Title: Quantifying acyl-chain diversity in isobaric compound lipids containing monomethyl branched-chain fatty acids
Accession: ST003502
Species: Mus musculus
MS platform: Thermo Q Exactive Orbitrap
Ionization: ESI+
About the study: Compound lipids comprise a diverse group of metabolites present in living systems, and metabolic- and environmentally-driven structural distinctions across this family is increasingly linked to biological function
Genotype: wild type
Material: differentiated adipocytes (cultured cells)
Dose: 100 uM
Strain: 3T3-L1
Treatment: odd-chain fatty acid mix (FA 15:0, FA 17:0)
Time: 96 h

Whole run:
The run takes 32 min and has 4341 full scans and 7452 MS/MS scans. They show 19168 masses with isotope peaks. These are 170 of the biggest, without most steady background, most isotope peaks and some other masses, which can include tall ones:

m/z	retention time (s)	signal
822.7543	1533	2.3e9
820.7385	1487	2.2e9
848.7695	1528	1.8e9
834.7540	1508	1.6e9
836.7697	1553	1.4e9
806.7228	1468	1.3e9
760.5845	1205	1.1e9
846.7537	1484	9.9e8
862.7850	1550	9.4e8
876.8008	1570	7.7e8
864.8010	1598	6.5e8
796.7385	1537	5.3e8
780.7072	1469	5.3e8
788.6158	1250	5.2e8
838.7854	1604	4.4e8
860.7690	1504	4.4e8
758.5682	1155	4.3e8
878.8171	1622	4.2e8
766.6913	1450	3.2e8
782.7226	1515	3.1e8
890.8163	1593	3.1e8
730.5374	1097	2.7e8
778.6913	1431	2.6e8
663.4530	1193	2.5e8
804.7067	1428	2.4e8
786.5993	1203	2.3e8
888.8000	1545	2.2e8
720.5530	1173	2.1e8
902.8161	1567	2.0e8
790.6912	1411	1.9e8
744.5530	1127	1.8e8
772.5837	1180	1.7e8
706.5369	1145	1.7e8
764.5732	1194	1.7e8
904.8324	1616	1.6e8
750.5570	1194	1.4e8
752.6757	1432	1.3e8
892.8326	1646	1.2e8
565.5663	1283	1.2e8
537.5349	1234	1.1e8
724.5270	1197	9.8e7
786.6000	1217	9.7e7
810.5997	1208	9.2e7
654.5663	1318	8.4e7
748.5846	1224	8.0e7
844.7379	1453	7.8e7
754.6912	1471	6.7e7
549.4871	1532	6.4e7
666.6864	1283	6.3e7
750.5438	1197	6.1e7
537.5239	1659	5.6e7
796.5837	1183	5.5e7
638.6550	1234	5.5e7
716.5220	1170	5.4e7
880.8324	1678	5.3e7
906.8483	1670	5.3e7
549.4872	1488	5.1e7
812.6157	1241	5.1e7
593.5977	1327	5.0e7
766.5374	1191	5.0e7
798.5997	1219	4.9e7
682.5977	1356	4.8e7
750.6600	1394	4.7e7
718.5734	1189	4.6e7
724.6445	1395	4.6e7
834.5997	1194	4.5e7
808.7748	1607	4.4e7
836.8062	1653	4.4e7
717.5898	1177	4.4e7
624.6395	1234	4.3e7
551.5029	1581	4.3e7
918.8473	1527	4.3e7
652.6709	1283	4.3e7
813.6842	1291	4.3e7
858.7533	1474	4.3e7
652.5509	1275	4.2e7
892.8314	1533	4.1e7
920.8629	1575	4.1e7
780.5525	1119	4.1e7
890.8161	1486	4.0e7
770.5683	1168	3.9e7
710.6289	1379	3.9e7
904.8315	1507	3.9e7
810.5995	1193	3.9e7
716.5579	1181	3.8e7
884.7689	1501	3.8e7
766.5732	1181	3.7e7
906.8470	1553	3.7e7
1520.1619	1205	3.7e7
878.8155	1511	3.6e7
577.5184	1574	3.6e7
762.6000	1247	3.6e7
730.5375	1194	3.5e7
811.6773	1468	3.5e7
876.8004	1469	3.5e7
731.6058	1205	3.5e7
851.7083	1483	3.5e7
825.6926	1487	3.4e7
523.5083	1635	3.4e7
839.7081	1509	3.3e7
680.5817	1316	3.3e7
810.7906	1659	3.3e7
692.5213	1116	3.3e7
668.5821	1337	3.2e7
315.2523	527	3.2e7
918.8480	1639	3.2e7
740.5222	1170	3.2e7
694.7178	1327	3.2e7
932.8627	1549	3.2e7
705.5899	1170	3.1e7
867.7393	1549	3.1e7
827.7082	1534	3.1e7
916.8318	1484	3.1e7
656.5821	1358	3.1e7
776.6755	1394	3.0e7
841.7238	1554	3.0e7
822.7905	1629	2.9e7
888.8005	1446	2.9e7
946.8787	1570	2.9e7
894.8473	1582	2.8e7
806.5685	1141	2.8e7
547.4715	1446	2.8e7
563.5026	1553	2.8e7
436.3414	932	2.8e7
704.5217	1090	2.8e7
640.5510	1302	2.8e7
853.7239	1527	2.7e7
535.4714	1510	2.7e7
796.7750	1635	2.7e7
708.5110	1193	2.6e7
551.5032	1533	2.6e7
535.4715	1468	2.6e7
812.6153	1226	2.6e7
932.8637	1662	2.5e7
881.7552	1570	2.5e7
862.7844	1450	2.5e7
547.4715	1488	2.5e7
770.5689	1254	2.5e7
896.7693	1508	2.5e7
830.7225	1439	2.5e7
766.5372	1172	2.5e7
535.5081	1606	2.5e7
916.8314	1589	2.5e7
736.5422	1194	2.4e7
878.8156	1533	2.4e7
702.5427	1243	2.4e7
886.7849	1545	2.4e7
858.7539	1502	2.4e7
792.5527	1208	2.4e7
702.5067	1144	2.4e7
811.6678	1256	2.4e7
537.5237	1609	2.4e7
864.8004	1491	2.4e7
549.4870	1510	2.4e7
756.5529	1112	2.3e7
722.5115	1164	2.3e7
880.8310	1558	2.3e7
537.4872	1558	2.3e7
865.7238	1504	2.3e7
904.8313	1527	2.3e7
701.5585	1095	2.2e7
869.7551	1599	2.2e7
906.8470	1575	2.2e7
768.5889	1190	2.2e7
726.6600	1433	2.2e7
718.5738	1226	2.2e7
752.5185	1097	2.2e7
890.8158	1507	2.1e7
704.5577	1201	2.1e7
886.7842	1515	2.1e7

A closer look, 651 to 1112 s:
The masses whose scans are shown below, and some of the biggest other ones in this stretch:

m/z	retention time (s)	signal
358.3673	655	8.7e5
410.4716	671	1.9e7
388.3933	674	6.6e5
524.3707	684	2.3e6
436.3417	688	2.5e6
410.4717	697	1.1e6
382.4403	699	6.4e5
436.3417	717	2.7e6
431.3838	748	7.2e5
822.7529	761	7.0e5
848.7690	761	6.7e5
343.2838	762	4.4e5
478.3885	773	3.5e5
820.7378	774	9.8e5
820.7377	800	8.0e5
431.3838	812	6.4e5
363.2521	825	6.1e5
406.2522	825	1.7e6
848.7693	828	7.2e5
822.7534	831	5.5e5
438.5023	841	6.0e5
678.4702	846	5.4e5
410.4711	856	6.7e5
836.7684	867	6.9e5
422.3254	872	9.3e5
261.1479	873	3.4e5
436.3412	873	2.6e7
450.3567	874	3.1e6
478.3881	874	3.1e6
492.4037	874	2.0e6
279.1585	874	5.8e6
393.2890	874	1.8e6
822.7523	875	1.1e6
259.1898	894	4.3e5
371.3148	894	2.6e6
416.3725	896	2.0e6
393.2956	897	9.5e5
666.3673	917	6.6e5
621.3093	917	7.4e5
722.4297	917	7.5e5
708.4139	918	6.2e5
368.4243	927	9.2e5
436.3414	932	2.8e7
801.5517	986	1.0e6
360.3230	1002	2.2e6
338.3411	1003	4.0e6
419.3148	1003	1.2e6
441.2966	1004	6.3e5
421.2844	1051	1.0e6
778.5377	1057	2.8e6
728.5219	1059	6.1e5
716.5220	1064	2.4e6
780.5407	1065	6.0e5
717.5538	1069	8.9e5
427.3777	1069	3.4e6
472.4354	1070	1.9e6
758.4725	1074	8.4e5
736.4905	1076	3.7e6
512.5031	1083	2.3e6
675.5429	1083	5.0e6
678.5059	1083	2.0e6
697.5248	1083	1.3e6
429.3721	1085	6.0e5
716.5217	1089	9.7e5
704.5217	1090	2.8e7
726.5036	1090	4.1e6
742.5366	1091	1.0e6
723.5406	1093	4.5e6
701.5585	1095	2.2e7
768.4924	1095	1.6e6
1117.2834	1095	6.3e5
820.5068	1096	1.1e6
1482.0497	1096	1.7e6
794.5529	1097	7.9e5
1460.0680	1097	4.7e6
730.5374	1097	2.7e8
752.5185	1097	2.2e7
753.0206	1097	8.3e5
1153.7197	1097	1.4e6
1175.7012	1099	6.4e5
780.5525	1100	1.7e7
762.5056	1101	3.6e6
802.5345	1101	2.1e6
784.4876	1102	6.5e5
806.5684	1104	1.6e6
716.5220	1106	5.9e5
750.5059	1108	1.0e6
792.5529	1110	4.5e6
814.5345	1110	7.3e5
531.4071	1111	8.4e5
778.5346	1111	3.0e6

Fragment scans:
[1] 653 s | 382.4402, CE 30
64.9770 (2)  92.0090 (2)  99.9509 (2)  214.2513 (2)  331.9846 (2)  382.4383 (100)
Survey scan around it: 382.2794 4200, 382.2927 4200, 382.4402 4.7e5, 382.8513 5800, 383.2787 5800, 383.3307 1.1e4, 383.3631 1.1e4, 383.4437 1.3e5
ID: Ion formula C26H56N+; adduct and structure open.

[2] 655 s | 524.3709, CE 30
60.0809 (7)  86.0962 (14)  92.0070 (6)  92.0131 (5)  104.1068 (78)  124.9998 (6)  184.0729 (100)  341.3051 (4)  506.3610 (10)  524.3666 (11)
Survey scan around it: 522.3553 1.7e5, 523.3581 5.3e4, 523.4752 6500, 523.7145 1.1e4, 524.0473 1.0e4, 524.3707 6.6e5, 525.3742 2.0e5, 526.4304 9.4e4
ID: Lipid: LPC 18:0 (C26H54NO7P, [M+H]+).
Fragment ions:
60.0809: C3H10N+
86.0962: C5H12N+
104.1068: C5H14NO+
124.9998: C2H6O4P+
184.0729: C5H15NO4P+
341.3051: C21H41O3+ loss of C5H14NO4P
506.3610: C26H53NO6P+ loss of H2O
524.3666: C26H55NO7P+ (precursor)

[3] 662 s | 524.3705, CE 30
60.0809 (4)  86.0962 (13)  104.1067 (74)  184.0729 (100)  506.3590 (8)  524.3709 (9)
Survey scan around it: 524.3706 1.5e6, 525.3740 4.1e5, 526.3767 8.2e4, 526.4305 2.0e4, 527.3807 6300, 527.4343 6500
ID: LPC 18:0, C26H54NO7P, [M+H]+; lysophosphatidylcholine by its class-specific fragments.
Fragment ions:
60.0809: C3H10N+
86.0962: C5H12N+
104.1067: C5H14NO+
184.0729: C5H15NO4P+
506.3590: C26H53NO6P+ loss of H2O
524.3709: C26H55NO7P+ (precursor)

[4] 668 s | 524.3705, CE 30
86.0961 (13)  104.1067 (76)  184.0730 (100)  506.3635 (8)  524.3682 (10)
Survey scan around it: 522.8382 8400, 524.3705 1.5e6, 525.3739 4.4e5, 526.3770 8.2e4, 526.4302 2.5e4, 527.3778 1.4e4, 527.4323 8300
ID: Fragments are those of a lysophosphatidylcholine. Mass fits LPC 18:0, C26H54NO7P, as [M+H]+.
Fragment ions:
86.0961: C5H12N+
104.1067: C5H14NO+
184.0730: C5H15NO4P+
524.3682: C26H55NO7P+ (precursor)

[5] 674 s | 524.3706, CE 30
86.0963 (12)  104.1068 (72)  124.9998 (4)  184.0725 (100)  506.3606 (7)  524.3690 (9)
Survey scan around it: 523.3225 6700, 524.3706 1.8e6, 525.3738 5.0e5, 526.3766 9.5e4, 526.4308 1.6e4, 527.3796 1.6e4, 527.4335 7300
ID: Lipid: LPC 18:0 (C26H54NO7P, [M+H]+).
Fragment ions:
86.0963: C5H12N+
104.1068: C5H14NO+
124.9998: C2H6O4P+
184.0725: C5H15NO4P+
506.3606: C26H53NO6P+ loss of H2O
524.3690: C26H55NO7P+ (precursor)

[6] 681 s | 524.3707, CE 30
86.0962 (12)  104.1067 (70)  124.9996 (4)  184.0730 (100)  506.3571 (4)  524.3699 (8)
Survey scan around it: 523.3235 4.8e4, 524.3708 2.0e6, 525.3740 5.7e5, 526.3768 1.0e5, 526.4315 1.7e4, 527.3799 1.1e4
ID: [M+H]+ of LPC 18:0, C26H54NO7P (rule-based lipid annotation).
Fragment ions:
86.0962: C5H12N+
104.1067: C5H14NO+
124.9996: C2H6O4P+
184.0730: C5H15NO4P+
524.3699: C26H55NO7P+ (precursor)

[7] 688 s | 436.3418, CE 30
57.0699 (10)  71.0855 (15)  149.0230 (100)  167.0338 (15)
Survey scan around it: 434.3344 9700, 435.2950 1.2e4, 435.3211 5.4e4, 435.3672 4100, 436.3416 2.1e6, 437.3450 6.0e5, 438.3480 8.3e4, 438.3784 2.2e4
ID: Ion C26H46NO4+, likely [M+NH4]+ of C26H42O4; structure open. (p = 0.92).
Fragment ions:
57.0699: C4H9+
71.0855: C5H11+
149.0230: C8H5O3+
167.0338: C8H7O4+
Chance of each structure for C26H42O4 [M+NH4]+:
11% Dinonyl phthalate, CCCCCCCCCOC(=O)c1ccccc1C(=O)OCCCCCCCCC
5% Octyl decyl phthalate, CCCCCCCCCCOC(=O)c1ccccc1C(=O)OCCCCCCCC
4% 1-O-heptyl 2-O-undecyl benzene-1,2-dicarboxylate, CCCCCCCCCCCOC(=O)c1ccccc1C(=O)OCCCCCCC
3% bis(2-ethylheptyl) benzene-1,2-dicarboxylate, CCCCCC(CC)COC(=O)c1ccccc1C(=O)OCC(CC)CCCCC
77% something else

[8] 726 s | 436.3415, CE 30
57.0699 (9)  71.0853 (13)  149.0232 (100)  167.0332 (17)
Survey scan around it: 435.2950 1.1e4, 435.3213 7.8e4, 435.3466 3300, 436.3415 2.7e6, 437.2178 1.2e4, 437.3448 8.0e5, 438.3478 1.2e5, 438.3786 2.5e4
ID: Ion C26H46NO4+, likely [M+NH4]+ of C26H42O4; structure open. (p = 0.93). Likely class: Benzene and substituted derivatives.
Fragment ions:
57.0699: C4H9+
71.0853: C5H11+
149.0232: C8H5O3+
167.0332: C8H7O4+
Chance of each structure for C26H42O4 [M+NH4]+:
11% Dinonyl phthalate, CCCCCCCCCOC(=O)c1ccccc1C(=O)OCCCCCCCCC
5% Octyl decyl phthalate, CCCCCCCCCCOC(=O)c1ccccc1C(=O)OCCCCCCCC
4% 1-O-heptyl 2-O-undecyl benzene-1,2-dicarboxylate, CCCCCCCCCCCOC(=O)c1ccccc1C(=O)OCCCCCCC
3% bis(2-ethylheptyl) benzene-1,2-dicarboxylate, CCCCCC(CC)COC(=O)c1ccccc1C(=O)OCC(CC)CCCCC
77% something else

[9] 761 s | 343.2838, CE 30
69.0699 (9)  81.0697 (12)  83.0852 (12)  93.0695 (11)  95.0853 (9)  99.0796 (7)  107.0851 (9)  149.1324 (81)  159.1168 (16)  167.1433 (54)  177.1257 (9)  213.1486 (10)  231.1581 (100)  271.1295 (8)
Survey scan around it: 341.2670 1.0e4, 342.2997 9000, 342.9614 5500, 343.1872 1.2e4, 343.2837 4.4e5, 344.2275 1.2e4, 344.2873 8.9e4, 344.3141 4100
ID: Ion C20H39O4+, likely [M+H]+ of C20H38O4; structure open. (p = 0.98).
Fragment ions:
69.0699: C5H9+
81.0697: C6H9+
83.0852: C6H11+
93.0695: C7H9+
95.0853: C7H11+
99.0796: C6H11O+
107.0851: C8H11+
149.1324: C11H17+
159.1168: C12H15+
167.1433: C11H19O+ loss of C9H20O3
213.1486: C12H21O3+ loss of C8H18O
231.1581: C12H23O4+ loss of C8H16
Chance of each structure for C20H38O4 [M+H]+:
24% dibutyl dodecanedioate, CCCCOC(=O)CCCCCCCCCCC(=O)OCCCC
6% bis(2-methylpropyl) dodecanedioate, CC(C)COC(=O)CCCCCCCCCCC(=O)OCC(C)C
70% something else

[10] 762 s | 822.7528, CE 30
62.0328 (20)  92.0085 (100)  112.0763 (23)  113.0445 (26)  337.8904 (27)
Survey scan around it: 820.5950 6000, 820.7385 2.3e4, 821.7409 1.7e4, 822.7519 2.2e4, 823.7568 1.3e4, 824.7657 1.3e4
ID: Ion formula probably C51H100NO6+. This scan alone may not settle the call. Some main peaks are unassigned, so the spectrum may be mixed.

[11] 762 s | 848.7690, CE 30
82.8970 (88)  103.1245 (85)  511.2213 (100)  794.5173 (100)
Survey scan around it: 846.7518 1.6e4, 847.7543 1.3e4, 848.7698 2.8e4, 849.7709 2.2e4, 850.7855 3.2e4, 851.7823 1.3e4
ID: Ion formula probably C53H102NO6+. Some main peaks are unassigned, so the spectrum may be mixed.

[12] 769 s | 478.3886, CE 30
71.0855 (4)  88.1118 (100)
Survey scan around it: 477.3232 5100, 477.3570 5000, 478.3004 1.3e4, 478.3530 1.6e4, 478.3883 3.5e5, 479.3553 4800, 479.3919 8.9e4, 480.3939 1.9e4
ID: Ion formula probably C29H52NO4+. This scan alone may not settle the call. (p = 0.89).
Fragment ions:
71.0855: C5H11+
88.1118: C5H14N+

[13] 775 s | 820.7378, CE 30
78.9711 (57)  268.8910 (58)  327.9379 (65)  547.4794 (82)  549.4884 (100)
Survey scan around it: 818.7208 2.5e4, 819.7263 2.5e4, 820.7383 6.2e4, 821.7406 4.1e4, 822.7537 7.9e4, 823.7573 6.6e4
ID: Ion formula probably C51H98NO6+. (p = 0.82).
Fragment ions:
549.4884: C35H65O4+

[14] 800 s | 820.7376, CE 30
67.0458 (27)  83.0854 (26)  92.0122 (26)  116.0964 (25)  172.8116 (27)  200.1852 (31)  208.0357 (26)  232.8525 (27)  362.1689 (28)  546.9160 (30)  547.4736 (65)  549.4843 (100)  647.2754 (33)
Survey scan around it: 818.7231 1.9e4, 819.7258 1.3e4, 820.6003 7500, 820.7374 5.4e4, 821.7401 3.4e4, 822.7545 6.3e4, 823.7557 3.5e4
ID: triacylglycerol; TG 48:2; C51H94O6; [M+NH4]+.
Fragment ions:
83.0854: C6H11+

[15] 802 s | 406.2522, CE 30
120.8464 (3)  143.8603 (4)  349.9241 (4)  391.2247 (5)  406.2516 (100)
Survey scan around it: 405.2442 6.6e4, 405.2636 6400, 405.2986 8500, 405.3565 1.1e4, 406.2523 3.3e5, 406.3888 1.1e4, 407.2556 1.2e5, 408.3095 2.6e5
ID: Ion formula probably C30H32N+. This scan alone may not settle the call.

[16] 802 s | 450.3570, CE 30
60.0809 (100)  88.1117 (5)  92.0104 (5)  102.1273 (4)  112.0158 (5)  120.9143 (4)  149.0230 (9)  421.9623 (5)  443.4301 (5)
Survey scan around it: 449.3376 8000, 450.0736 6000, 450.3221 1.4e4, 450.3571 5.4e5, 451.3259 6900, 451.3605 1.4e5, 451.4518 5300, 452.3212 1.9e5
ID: Ion formula probably C27H48NO4+. (p = 0.56).
Fragment ions:
60.0809: C3H10N+
88.1117: C5H14N+
102.1273: C6H16N+
149.0230: C8H5O3+

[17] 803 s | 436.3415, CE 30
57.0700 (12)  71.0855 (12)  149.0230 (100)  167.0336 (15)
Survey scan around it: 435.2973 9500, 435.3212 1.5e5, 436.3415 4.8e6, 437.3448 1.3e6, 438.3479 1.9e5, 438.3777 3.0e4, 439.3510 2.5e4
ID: Ion C26H46NO4+, likely [M+NH4]+ of C26H42O4; structure open. (p = 0.93).
Fragment ions:
57.0700: C4H9+
71.0855: C5H11+
149.0230: C8H5O3+
167.0336: C8H7O4+
Chance of each structure for C26H42O4 [M+NH4]+:
11% Dinonyl phthalate, CCCCCCCCCOC(=O)c1ccccc1C(=O)OCCCCCCCCC
5% Octyl decyl phthalate, CCCCCCCCCCOC(=O)c1ccccc1C(=O)OCCCCCCCC
4% 1-O-heptyl 2-O-undecyl benzene-1,2-dicarboxylate, CCCCCCCCCCCOC(=O)c1ccccc1C(=O)OCCCCCCC
3% bis(2-ethylheptyl) benzene-1,2-dicarboxylate, CCCCCC(CC)COC(=O)c1ccccc1C(=O)OCC(CC)CCCCC
77% something else

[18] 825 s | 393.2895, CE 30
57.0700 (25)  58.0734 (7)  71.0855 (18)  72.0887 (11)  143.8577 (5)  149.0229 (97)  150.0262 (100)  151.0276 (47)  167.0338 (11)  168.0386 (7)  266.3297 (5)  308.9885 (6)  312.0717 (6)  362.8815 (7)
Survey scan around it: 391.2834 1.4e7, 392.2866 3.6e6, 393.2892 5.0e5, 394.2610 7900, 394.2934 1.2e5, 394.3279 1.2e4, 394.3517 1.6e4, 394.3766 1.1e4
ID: Small ions: 71.0855 C5H11+, 57.0700 C4H9+. Formula: undetermined. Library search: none.

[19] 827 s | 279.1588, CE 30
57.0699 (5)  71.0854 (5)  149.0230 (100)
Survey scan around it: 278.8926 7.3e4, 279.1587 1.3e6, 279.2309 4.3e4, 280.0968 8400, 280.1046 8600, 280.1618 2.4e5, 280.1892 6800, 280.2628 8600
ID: [M+H]+ of C16H22O4; best candidate, uncertain: MEHP, CCCCC(CC)COC(=O)c1ccccc1C(=O)O. (p = 0.66).
Fragment ions:
57.0699: C4H9+
71.0854: C5H11+
149.0230: C8H5O3+ loss of C8H18O
Chance of each structure for C16H22O4 [M+H]+:
66% MEHP, CCCCC(CC)COC(=O)c1ccccc1C(=O)O
4% Octyl hydrogen phthalate, CCCCCCCCOC(=O)c1ccccc1C(=O)O
30% something else

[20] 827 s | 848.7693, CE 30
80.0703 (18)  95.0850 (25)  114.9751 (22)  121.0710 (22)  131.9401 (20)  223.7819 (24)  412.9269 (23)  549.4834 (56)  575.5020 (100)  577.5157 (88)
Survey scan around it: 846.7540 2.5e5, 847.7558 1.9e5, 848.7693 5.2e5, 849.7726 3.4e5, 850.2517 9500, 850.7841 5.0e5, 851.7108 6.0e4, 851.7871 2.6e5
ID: [M+NH4]+ of TG 50:2, C53H98O6 (rule-based lipid annotation).
Fragment ions:
95.0850: C7H11+
575.5020: C37H67O4+
577.5157: C37H69O4+

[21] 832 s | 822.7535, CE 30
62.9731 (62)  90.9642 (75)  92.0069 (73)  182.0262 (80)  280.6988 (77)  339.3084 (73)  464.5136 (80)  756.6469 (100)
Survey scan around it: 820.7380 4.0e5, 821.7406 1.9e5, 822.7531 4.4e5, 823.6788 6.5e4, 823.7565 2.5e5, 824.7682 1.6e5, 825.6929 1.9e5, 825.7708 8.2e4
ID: Ion formula probably C51H100NO6+. Some main peaks are unassigned, so the spectrum may be mixed.

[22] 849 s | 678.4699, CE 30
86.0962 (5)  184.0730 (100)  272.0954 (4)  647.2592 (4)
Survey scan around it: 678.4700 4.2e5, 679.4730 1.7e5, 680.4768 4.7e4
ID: Ion formula probably C35H69NO9P+. (p = 0.74).
Fragment ions:
86.0962: C5H12N+
184.0730: C5H15NO4P+

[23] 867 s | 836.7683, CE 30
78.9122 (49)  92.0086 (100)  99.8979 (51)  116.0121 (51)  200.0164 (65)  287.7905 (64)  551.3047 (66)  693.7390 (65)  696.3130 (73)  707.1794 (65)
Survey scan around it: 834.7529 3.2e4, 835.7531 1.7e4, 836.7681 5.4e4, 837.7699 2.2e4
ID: Ion formula probably C52H102NO6+. This scan alone may not settle the call. Some main peaks are unassigned, so the spectrum may be mixed.

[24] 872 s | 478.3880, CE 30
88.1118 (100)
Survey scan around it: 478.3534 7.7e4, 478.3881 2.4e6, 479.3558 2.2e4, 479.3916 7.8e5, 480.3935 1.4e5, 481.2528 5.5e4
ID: Ion formula C29H52NO4+; adduct and structure open. (p = 0.91).
Fragment ions:
88.1118: C5H14N+

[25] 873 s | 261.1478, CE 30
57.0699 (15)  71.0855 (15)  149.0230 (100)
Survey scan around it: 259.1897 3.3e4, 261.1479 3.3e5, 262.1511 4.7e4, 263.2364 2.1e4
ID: Ion formula C16H21O3+; adduct and structure open. (p = 1.00).
Fragment ions:
57.0699: C4H9+
71.0855: C5H11+ loss of C11H10O3
149.0230: C8H5O3+ loss of C8H16

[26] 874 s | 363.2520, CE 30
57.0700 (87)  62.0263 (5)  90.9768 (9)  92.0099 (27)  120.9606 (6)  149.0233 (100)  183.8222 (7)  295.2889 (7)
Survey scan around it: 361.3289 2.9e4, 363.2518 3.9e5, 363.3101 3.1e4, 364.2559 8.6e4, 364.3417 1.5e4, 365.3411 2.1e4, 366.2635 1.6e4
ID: Ion C22H35O4+, likely [M+H]+ of C22H34O4; structure open. (p = 0.71).
Fragment ions:
57.0700: C4H9+
149.0233: C8H5O3+
Chance of each structure for C22H34O4 [M+H]+:
23% Diisoheptyl phthalate, CC(C)CCCCOC(=O)c1ccccc1C(=O)OCCCCC(C)C
18% Diheptyl phthalate, CCCCCCCOC(=O)c1ccccc1C(=O)OCCCCCCC
59% something else

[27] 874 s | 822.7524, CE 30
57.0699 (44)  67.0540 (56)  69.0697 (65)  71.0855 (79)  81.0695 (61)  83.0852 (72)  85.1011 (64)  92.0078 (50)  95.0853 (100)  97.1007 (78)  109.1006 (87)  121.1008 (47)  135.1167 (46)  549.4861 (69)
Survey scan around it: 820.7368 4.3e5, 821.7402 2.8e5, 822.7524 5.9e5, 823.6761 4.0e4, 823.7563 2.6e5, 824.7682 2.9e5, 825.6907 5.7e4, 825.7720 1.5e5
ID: Ion formula probably C51H100NO6+.
Fragment ions:
57.0699: C4H9+
67.0540: C5H7+
69.0697: C5H9+
71.0855: C5H11+
81.0695: C6H9+
83.0852: C6H11+
85.1011: C6H13+
95.0853: C7H11+
97.1007: C7H13+
109.1006: C8H13+
121.1008: C9H13+
135.1167: C10H15+
549.4861: C35H65O4+

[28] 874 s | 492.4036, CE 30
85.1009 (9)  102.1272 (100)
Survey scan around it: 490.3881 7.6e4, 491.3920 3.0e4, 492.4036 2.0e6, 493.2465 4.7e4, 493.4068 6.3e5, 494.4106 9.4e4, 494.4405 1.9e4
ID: Ion formula probably C30H54NO4+. (p = 0.81).
Fragment ions:
85.1009: C6H13+

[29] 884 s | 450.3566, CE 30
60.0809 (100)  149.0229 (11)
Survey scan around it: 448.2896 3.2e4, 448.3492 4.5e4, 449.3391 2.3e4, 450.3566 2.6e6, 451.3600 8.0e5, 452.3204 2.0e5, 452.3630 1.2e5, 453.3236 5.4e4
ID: Ion formula C27H48NO4+; adduct and structure open. (p = 0.97).
Fragment ions:
60.0809: C3H10N+
149.0229: C8H5O3+

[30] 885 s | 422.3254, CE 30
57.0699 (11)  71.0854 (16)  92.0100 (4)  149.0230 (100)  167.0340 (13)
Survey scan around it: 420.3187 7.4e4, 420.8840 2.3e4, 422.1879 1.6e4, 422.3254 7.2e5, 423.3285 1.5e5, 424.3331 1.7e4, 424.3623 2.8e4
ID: Ion C25H44NO4+, likely [M+NH4]+ of C25H40O4; structure open. (p = 0.93).
Fragment ions:
57.0699: C4H9+
71.0854: C5H11+
149.0230: C8H5O3+
167.0340: C8H7O4+

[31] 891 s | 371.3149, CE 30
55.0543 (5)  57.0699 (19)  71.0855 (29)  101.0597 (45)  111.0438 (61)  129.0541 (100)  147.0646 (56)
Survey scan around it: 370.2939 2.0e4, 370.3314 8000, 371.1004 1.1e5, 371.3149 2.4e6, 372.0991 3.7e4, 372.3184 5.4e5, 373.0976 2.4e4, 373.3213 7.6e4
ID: Neutral formula C22H42O4 ([M+H]+); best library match Di(2-ethylhexyl) adipate, SMILES CCCCC(CC)COC(=O)CCCCC(=O)OCC(CC)CCCC.
Fragment ions:
55.0543: C4H7+
57.0699: C4H9+ from *CCCC
71.0855: C5H11+
101.0597: C5H9O2+
111.0438: C6H7O2+
129.0541: C6H9O3+
147.0646: C6H11O4+

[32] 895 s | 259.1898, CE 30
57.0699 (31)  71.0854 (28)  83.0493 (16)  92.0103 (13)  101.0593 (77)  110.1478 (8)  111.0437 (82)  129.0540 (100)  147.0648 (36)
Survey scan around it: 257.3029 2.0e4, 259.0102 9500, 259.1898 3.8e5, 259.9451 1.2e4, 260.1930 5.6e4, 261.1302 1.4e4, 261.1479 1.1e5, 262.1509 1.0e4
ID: [M+H]+ of C14H26O4; probably Mono(2-ethylhexyl) adipate, CCCCC(CC)COC(=O)CCCCC(=O)O or a near isomer. (p = 0.83).
Fragment ions:
57.0699: C4H9+
71.0854: C5H11+ loss of C9H16O4
83.0493: C5H7O+ loss of C9H20O3
101.0593: C5H9O2+ loss of C9H18O2
111.0437: C6H7O2+
129.0540: C6H9O3+ loss of C8H18O
147.0648: C6H11O4+ loss of C8H16
Chance of each structure for C14H26O4 [M+H]+:
40% Mono(2-ethylhexyl) adipate, CCCCC(CC)COC(=O)CCCCC(=O)O
4% Diisobutyl adipate, CC(C)COC(=O)CCCCC(=O)OCC(C)C
56% something else

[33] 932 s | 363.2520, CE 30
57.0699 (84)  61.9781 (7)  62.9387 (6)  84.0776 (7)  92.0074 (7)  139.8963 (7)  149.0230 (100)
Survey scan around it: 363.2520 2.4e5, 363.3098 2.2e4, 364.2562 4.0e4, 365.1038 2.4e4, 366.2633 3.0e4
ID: Ion C22H35O4+, likely [M+H]+ of C22H34O4; structure open. (p = 0.98).
Fragment ions:
57.0699: C4H9+
149.0230: C8H5O3+

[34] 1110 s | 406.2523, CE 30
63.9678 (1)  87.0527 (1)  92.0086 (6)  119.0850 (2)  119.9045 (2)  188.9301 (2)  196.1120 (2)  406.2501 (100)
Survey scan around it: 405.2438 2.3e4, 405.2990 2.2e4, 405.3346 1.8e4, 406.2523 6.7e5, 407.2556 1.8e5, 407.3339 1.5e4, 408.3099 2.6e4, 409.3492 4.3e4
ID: Ion formula probably C30H32N+. This scan alone may not settle the call.

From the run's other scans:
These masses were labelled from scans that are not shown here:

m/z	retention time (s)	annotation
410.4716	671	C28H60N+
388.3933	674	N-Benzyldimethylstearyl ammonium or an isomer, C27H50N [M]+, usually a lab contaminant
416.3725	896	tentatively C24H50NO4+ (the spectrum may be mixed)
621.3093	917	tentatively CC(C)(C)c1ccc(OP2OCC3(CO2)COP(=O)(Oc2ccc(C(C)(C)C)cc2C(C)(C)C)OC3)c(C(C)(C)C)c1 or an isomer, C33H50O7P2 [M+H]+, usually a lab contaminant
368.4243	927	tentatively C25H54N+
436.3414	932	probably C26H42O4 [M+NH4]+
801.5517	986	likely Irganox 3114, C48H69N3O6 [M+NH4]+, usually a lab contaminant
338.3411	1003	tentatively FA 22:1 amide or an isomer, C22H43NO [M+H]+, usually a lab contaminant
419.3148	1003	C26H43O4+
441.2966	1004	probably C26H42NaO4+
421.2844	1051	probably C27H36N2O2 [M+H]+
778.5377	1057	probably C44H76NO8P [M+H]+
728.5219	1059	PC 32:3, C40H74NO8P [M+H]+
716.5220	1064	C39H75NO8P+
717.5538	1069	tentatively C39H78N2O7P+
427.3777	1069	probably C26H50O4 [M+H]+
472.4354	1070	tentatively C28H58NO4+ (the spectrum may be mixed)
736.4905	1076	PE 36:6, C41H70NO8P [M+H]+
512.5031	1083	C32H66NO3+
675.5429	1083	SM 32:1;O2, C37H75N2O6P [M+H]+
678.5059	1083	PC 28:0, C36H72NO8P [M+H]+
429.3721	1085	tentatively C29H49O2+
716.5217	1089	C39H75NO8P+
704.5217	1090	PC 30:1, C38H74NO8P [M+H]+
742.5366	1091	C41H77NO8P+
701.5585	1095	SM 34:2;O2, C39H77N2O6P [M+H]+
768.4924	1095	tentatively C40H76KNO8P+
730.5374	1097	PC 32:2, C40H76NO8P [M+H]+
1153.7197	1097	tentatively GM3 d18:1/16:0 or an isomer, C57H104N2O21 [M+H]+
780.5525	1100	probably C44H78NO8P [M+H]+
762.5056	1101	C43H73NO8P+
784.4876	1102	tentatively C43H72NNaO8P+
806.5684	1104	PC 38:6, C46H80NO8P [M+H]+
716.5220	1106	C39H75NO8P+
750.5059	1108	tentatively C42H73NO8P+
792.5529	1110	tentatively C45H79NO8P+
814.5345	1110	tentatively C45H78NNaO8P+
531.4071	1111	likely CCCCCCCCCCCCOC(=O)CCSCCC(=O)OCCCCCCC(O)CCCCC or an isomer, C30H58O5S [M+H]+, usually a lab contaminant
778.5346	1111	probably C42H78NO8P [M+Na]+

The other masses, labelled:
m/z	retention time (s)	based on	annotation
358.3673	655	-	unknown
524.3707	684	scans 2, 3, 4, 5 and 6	LPC 18:0, C26H54NO7P [M+H]+
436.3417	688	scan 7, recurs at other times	probably C26H42O4 [M+NH4]+ (perhaps background, or a peak's tail)
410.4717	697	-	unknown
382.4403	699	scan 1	probably C26H56N+
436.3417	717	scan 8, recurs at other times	probably C26H42O4 [M+NH4]+ (perhaps background, or a peak's tail)
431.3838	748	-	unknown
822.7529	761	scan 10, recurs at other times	tentatively C51H100NO6+ (the spectrum may be mixed) (perhaps background, or a peak's tail)
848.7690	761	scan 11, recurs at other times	tentatively C53H102NO6+ (the spectrum may be mixed) (perhaps background, or a peak's tail)
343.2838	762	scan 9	probably C20H38O4 [M+H]+
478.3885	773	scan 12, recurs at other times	tentatively C29H52NO4+ (perhaps background, or a peak's tail)
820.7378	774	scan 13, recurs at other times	tentatively C51H98NO6+ (perhaps background, or a peak's tail)
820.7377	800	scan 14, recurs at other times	TG 48:2, C51H94O6 [M+NH4]+ (perhaps background, or a peak's tail)
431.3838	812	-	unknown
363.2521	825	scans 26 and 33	probably C22H34O4 [M+H]+
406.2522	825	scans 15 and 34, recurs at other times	tentatively C30H32N+ (perhaps background, or a peak's tail)
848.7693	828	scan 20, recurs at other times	TG 50:2, C53H98O6 [M+NH4]+ (perhaps background, or a peak's tail)
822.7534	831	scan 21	tentatively C51H100NO6+ (the spectrum may be mixed)
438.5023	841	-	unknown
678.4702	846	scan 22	tentatively C35H69NO9P+
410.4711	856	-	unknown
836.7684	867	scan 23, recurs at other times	tentatively C52H102NO6+ (the spectrum may be mixed) (perhaps background, or a peak's tail)
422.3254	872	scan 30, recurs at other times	probably C25H40O4 [M+NH4]+ (perhaps background, or a peak's tail)
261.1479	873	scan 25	C16H21O3+
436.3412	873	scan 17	probably C26H42O4 [M+NH4]+
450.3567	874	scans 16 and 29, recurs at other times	tentatively C27H48NO4+ (perhaps background, or a peak's tail)
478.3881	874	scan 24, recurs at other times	C29H52NO4+ (perhaps background, or a peak's tail)
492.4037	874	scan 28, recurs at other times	tentatively C30H54NO4+ (perhaps background, or a peak's tail)
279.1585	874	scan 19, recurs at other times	tentatively MEHP, C16H22O4 [M+H]+, usually a lab contaminant (perhaps background, or a peak's tail)
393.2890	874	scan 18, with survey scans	probably an isotope peak of 391.2834
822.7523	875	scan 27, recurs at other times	tentatively C51H100NO6+ (perhaps background, or a peak's tail)
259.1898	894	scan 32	likely Mono(2-ethylhexyl) adipate or an isomer, C14H26O4 [M+H]+, usually a lab contaminant
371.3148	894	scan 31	putatively Di(2-ethylhexyl) adipate, C22H42O4 [M+H]+, usually a lab contaminant
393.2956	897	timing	probably [M+Na]+ of the molecule that gives 371.3148 (putatively Di(2-ethylhexyl) adipate), usually a lab contaminant
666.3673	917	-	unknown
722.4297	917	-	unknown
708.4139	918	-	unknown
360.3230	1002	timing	probably [M+Na]+ of the molecule that gives 338.3411 (tentatively FA 22:1 amide or an isomer), usually a lab contaminant
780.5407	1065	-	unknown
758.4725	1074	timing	probably [M+Na]+ of the molecule that gives 736.4905 (PE 36:6)
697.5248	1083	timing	probably [M+Na]+ of the molecule that gives 675.5429 (SM 32:1;O2)
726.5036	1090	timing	probably [M+Na]+ of the molecule that gives 704.5217 (PC 30:1)
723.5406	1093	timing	probably [M+Na]+ of the molecule that gives 701.5585 (SM 34:2;O2)
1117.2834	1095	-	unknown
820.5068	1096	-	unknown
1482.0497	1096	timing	probably [2M+Na]+ of the molecule that gives 730.5374 (PC 32:2)
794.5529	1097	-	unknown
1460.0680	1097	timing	probably [2M+H]+ of the molecule that gives 730.5374 (PC 32:2)
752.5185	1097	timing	probably [M+Na]+ of the molecule that gives 730.5374 (PC 32:2)
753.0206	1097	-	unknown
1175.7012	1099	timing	probably [M+Na]+ of the molecule that gives 1153.7197 (tentatively GM3 d18:1/16:0 or an isomer)
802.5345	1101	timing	probably [M+Na]+ of the molecule that gives 780.5525 (C44H78NO8P)

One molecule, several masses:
- At 894 s, 2 masses probably come from one molecule, putatively Di(2-ethylhexyl) adipate (C22H42O4), usually a lab contaminant: 371.3148 [M+H]+ and 393.2956 [M+Na]+.
- At 1003 s, 2 masses probably come from one molecule, tentatively FA 22:1 amide or an isomer (C22H43NO), usually a lab contaminant: 338.3411 [M+H]+ and 360.3230 [M+Na]+.
- At 1076 s, 2 masses probably come from one molecule, PE 36:6 (C41H70NO8P): 736.4905 [M+H]+ and 758.4725 [M+Na]+.
- At 1083 s, 2 masses probably come from one molecule, SM 32:1;O2 (C37H75N2O6P): 675.5429 [M+H]+ and 697.5248 [M+Na]+.
- At 1090 s, 2 masses probably come from one molecule, PC 30:1 (C38H74NO8P): 704.5217 [M+H]+ and 726.5036 [M+Na]+.
- At 1095 s, 2 masses probably come from one molecule, SM 34:2;O2 (C39H77N2O6P): 701.5585 [M+H]+ and 723.5406 [M+Na]+.
- At 1097 s, 4 masses probably come from one molecule, PC 32:2 (C40H76NO8P): 730.5374 [M+H]+, 752.5185 [M+Na]+, 1460.0680 [2M+H]+ and 1482.0497 [2M+Na]+.
- At 1097 s, 2 masses probably come from one molecule, tentatively GM3 d18:1/16:0 or an isomer (C57H104N2O21): 1153.7197 [M+H]+ and 1175.7012 [M+Na]+.
- At 1100 s, 2 masses probably come from one molecule, C44H78NO8P: 780.5525 [M+H]+ and 802.5345 [M+Na]+.